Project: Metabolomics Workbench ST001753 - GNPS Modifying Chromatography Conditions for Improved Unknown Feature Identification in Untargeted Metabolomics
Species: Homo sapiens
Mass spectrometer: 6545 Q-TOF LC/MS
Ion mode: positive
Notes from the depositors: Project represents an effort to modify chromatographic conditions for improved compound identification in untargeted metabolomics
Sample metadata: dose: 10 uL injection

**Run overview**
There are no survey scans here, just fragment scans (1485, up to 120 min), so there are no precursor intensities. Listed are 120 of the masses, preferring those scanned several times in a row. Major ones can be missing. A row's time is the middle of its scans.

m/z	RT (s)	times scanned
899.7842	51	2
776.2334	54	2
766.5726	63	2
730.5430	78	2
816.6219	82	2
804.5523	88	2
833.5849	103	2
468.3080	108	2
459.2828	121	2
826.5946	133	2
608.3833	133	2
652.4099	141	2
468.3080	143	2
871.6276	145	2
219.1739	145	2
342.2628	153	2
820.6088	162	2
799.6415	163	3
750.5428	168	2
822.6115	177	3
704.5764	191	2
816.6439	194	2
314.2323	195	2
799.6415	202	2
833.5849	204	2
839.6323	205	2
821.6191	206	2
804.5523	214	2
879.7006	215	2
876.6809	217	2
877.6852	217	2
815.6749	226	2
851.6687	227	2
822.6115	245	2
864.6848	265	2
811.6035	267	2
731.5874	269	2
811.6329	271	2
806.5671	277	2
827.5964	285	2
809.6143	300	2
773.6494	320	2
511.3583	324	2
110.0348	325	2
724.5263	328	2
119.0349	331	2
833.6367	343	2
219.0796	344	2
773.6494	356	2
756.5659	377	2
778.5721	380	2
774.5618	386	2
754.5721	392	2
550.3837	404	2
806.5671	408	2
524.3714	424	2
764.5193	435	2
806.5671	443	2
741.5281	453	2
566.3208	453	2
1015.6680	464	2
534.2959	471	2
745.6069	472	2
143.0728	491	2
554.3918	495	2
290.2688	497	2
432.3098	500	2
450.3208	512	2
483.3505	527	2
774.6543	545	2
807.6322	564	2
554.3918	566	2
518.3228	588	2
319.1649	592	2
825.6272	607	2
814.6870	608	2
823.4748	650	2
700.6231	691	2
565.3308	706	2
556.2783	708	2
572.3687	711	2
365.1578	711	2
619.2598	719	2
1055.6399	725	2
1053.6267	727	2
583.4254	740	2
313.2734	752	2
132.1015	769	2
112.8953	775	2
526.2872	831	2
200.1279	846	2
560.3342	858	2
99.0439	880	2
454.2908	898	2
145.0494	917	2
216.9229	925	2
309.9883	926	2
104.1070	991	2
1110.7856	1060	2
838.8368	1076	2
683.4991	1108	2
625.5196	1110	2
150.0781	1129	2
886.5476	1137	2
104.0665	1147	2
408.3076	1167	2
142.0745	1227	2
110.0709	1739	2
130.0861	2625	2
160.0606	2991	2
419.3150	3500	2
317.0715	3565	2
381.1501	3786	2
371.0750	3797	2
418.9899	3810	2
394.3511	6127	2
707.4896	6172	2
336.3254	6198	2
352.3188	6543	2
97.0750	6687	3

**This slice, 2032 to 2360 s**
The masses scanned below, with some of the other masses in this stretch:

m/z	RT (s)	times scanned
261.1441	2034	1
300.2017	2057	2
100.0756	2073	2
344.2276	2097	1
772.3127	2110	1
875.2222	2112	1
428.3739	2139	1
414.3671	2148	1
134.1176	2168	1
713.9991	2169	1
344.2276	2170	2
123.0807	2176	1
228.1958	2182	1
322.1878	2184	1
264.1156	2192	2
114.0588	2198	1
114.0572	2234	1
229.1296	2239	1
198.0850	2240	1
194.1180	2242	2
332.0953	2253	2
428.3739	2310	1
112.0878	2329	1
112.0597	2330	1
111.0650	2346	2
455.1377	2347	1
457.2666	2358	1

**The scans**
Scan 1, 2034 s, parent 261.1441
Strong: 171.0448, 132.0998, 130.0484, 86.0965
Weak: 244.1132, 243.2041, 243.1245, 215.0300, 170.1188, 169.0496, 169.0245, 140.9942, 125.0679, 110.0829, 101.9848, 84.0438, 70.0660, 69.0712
Ion formula C11H21N2O5+; adduct and structure open. A better scan would help confirm this.

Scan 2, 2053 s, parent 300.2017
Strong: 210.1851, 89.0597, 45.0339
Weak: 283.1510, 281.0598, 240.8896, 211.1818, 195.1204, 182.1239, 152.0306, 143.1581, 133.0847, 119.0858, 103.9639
Likely Hexaethylene glycol, OCCOCCOCCOCCOCCOCCO (C12H26O7, [M+NH4]+). A better scan would help confirm this. Confidence 0.82.
Ranked candidates for C12H26O7 [M+NH4]+: Hexaethylene glycol, OCCOCCOCCOCCOCCOCCO (82%); none of these (18%)
Peaks: m/z 119.0858 C9H11+; m/z 89.0597 C4H9O2+ (*CCOCCO); m/z 45.0339 C2H5O+

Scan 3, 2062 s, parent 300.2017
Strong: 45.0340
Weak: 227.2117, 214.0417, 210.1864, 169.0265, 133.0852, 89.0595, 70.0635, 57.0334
Likely Hexaethylene glycol, OCCOCCOCCOCCOCCOCCO (C12H26O7, [M+NH4]+). Confidence 0.84.
Ranked candidates for C12H26O7 [M+NH4]+: Hexaethylene glycol, OCCOCCOCCOCCOCCOCCO (84%); none of these (16%)
Peaks: m/z 133.0852 C6H13O3+ (*CCOCCOCCO); m/z 89.0595 C4H9O2+ (*CCOCCO); m/z 57.0334 C3H5O+; m/z 45.0340 C2H5O+

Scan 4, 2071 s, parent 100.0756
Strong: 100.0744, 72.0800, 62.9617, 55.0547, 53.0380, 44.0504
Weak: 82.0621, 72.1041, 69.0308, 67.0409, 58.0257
Ion C5H10NO+, likely [M+H]+ of C5H9NO; structure open. A better scan would help confirm this. Confidence 0.93.
Peaks: m/z 100.0744 C5H10NO+ precursor; m/z 72.0800 C4H10N+; m/z 55.0547 C4H7+; m/z 53.0380 C4H5+; m/z 44.0504 C2H6N+

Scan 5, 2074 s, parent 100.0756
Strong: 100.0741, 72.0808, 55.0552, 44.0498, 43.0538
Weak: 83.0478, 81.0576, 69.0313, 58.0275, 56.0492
Ion C5H10NO+, likely [M+H]+ of C5H9NO; structure open. Confidence 0.96.
Peaks: m/z 72.0808 C4H10N+; m/z 56.0492 C3H6N+; m/z 55.0552 C4H7+; m/z 44.0498 C2H6N+; m/z 43.0538 C3H7+

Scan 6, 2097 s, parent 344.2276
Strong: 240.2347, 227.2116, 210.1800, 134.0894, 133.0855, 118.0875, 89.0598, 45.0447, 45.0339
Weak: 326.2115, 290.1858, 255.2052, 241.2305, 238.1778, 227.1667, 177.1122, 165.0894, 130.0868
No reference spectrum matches. No confident formula. Fragments with one fitting formula: 130.0868 C6H12NO2+, 89.0598 C4H9O2+, 45.0339 C2H5O+. Commonly read as 89.0598 (polyethylene glycol unit), though other structures fit.

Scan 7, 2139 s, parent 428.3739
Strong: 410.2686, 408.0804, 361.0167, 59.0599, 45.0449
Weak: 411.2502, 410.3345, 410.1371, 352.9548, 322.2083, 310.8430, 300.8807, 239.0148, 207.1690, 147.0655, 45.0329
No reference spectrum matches. No confident formula. Fragments with one fitting formula: 59.0599 C2H7N2+, 45.0329 C2H5O+.

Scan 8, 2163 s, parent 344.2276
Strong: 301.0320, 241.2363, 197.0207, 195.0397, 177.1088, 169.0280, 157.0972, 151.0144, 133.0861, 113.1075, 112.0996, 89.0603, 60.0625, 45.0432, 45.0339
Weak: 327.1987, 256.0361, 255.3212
Tentatively heptaethylene glycol, OCCOCCOCCOCCOCCOCCOCCO (C14H30O8, [M+NH4]+). Much of the strong signal is not assigned to this ion.

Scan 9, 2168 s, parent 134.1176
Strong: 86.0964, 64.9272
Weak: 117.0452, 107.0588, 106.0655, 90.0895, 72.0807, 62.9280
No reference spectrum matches. Formula candidates: C6H16NO2+, score 0.17. Fragments with one fitting formula: 86.0964 C5H12N+, 72.0807 C4H10N+. Commonly read as 86.0964 (leucine or isoleucine immonium), though other structures fit.

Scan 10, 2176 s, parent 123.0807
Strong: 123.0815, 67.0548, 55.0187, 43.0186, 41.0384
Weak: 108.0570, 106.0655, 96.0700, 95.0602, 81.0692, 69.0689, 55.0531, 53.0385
Ion C8H11O+, likely [M+H]+ of C8H10O; structure open. Confidence 0.89.
Ranked candidates for C8H10O [M+H]+: 2,3-dimethylphenol, Cc1cccc(O)c1C (4%); 4-Ethylphenol, CCc1ccc(O)cc1 (4%); 2-Phenylethanol, OCCc1ccccc1 (4%); 3,4-Xylenol, Cc1ccc(O)cc1C (3%); none of these (85%)
Peaks: m/z 123.0815 C8H11O+ precursor; m/z 108.0570 C7H8O+•; m/z 81.0692 C6H9+; m/z 69.0689 C5H9+; m/z 67.0548 C5H7+; m/z 55.0187 C3H3O+; m/z 43.0186 C2H3O+; m/z 41.0384 C3H5+

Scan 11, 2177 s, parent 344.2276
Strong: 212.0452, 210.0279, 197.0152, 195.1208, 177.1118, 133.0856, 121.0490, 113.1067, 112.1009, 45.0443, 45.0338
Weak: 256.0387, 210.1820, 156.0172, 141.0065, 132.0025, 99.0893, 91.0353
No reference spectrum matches. No confident formula. Fragments with one fitting formula: 113.1067 C6H13N2+, 45.0338 C2H5O+.

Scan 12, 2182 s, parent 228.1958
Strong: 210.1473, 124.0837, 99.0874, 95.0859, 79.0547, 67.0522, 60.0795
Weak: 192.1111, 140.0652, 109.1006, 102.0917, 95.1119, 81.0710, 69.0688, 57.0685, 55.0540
Ion formula C13H26NO2+; adduct and structure open.

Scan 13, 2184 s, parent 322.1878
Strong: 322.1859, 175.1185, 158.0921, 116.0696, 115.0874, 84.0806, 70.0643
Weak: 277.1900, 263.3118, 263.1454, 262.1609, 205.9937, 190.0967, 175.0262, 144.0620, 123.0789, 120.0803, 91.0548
Tentatively N=C(N)NCCCC(NC(=O)C(N)Cc1ccccc1)C(=O)O or a related isomer (C15H23N5O3, [M+H]+). Confidence 0.51. Class: Carboxylic acids and derivatives.
Ranked candidates for C15H23N5O3 [M+H]+: N=C(N)NCCCC(NC(=O)C(N)Cc1ccccc1)C(=O)O (21%); none of these (79%)
Peaks: m/z 322.1859 C15H24N5O3+ precursor; m/z 190.0967 C10H12N3O+; m/z 175.1185 C6H15N4O2+; m/z 158.0921 C6H12N3O2+; m/z 123.0789 C6H9N3+•; m/z 120.0803 C8H10N+; m/z 116.0696 C5H10NO2+; m/z 115.0874 C5H11N2O+; m/z 91.0548 C7H7+; m/z 84.0806 C5H10N+; m/z 70.0643 C4H8N+

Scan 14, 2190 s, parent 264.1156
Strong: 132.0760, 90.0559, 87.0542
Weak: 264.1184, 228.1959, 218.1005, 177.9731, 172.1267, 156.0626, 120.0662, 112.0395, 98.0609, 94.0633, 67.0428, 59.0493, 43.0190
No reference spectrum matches. No confident formula. Fragments with one fitting formula: 120.0662 C4H10NO3+, 59.0493 C3H7O+.

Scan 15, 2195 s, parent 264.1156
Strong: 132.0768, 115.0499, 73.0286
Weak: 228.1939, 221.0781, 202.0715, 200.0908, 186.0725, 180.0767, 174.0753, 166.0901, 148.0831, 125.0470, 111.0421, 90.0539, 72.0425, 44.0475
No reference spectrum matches. No confident formula. Fragments with one fitting formula: 90.0539 C3H8NO2+.

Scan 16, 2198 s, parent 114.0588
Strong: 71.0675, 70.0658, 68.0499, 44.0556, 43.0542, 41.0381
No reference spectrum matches. No confident formula.

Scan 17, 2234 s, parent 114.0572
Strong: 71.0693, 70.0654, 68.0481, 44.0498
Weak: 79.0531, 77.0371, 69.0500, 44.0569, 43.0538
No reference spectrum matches. No confident formula. Fragments with one fitting formula: 70.0654 C4H8N+. Commonly read as 70.0654 (proline immonium), though other structures fit.

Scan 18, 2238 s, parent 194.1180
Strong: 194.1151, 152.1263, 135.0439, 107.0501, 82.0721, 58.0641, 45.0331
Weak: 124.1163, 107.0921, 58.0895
Best ion formula, uncertain: C11H16NO2+.

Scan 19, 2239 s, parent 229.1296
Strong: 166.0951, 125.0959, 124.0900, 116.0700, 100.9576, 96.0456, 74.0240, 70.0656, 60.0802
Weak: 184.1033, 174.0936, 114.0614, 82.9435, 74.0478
Ion C9H17N4O3+, likely [M+H]+ of C9H16N4O3; structure open. Confidence 0.73. Class: Carboxylic acids and derivatives.
Peaks: m/z 116.0700 C5H10NO2+; m/z 74.0240 C2H4NO2+; m/z 70.0656 C4H8N+; m/z 60.0802 C3H10N+

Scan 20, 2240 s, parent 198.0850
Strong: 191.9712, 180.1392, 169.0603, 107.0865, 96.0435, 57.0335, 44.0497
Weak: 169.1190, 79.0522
Best ion formula, uncertain: C6H13N3NaO3+. This ion alone may not settle the call.

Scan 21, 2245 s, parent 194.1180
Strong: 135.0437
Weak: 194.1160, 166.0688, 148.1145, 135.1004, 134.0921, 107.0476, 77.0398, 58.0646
Tentatively (4-carboxyphenyl)methyl-trimethylazanium, C[N+](C)(C)Cc1ccc(C(=O)O)cc1 (C11H16NO2, [M]+). Confidence 0.57.
Ranked candidates for C11H16NO2 [M]+: (4-carboxyphenyl)methyl-trimethylazanium, C[N+](C)(C)Cc1ccc(C(=O)O)cc1 (57%); (3-carboxyphenyl)methyl-trimethylazanium, C[N+](C)(C)Cc1cccc(C(=O)O)c1 (6%); none of these (37%)
Peaks: m/z 194.1160 C11H16NO2+ precursor; m/z 135.0437 C8H7O2+; m/z 58.0646 C3H8N+

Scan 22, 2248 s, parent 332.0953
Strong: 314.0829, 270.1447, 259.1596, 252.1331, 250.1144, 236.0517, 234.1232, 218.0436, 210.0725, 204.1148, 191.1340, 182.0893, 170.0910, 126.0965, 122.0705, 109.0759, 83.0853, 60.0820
Best ion formula, uncertain: C11H19NNaO9+. The call may need more than this one scan. Much of the strong signal is not assigned to this ion.

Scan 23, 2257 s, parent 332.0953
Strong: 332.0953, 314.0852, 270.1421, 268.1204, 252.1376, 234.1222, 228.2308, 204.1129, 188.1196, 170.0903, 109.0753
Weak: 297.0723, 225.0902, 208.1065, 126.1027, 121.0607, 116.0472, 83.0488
Best ion formula, uncertain: C11H19NNaO9+. The call may need more than this one scan. Much of the strong signal is not assigned to this ion.

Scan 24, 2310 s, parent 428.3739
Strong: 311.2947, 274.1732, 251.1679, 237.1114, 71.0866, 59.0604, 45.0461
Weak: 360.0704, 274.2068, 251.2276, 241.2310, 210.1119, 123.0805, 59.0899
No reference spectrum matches. No confident formula. Fragments with one fitting formula: 123.0805 C8H11O+, 59.0604 C2H7N2+.

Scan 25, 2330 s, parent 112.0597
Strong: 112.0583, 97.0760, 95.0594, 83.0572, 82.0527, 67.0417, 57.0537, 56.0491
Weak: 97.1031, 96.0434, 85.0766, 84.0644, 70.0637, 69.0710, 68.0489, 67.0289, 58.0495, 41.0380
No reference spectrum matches. No confident formula. Mass differences fit CO to 84.0644. Fragments with one fitting formula: 67.0289 C3H3N2+.

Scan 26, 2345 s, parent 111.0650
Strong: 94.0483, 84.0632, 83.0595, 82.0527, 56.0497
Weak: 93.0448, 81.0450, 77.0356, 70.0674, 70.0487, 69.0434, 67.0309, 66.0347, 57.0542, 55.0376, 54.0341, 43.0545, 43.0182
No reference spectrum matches. No confident formula. Fragments with one fitting formula: 83.0595 C4H7N2+, 81.0450 C4H5N2+, 56.0497 C3H6N+, 54.0341 C3H4N+.

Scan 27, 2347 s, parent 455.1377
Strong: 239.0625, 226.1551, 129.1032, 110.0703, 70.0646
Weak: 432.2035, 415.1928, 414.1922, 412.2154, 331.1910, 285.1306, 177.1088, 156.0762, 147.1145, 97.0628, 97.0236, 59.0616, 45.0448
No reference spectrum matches. No confident formula. Fragments with one fitting formula: 156.0762 C6H10N3O2+, 110.0703 C5H8N3+, 70.0646 C4H8N+. Commonly read as 110.0703 (histidine immonium), 70.0646 (proline immonium), though other structures fit.

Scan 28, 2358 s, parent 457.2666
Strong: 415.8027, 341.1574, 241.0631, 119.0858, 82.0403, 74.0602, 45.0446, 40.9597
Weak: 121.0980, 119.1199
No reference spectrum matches. No confident formula. Fragments with one fitting formula: 119.0858 C9H11+, 74.0602 C3H8NO+.

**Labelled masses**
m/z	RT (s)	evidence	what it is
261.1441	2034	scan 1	probably C11H21N2O5+
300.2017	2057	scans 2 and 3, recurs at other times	likely Hexaethylene glycol, C12H26O7 [M+NH4]+, usually a lab contaminant (perhaps background, or a peak's tail)
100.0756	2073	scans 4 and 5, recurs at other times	probably C5H9NO [M+H]+ (perhaps background, or a peak's tail)
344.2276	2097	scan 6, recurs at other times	unknown (perhaps background, or a peak's tail)
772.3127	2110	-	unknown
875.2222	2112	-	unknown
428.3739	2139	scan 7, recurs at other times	unknown (perhaps background, or a peak's tail)
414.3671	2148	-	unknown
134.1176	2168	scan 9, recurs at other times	unknown (perhaps background, or a peak's tail)
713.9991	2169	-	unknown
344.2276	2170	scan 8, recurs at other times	tentatively heptaethylene glycol, C14H30O8 [M+NH4]+ (the spectrum may be mixed), usually a lab contaminant (perhaps background, or a peak's tail)
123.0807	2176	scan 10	probably C8H10O [M+H]+
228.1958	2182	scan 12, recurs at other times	probably C13H26NO2+ (perhaps background, or a peak's tail)
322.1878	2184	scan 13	tentatively N=C(N)NCCCC(NC(=O)C(N)Cc1ccccc1)C(=O)O or an isomer, C15H23N5O3 [M+H]+
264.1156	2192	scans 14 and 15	unknown
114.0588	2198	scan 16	unknown
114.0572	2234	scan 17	unknown
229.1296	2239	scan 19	probably C9H16N4O3 [M+H]+
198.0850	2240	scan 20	tentatively C6H13N3NaO3+
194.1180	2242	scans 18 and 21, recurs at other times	tentatively (4-carboxyphenyl)methyl-trimethylazanium, C11H16NO2 [M]+, usually a lab contaminant (perhaps background, or a peak's tail)
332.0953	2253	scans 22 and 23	tentatively C11H19NNaO9+ (the spectrum may be mixed)
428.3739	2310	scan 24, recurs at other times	unknown (perhaps background, or a peak's tail)
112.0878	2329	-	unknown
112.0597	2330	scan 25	unknown
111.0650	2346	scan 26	unknown
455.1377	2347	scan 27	unknown
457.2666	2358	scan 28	unknown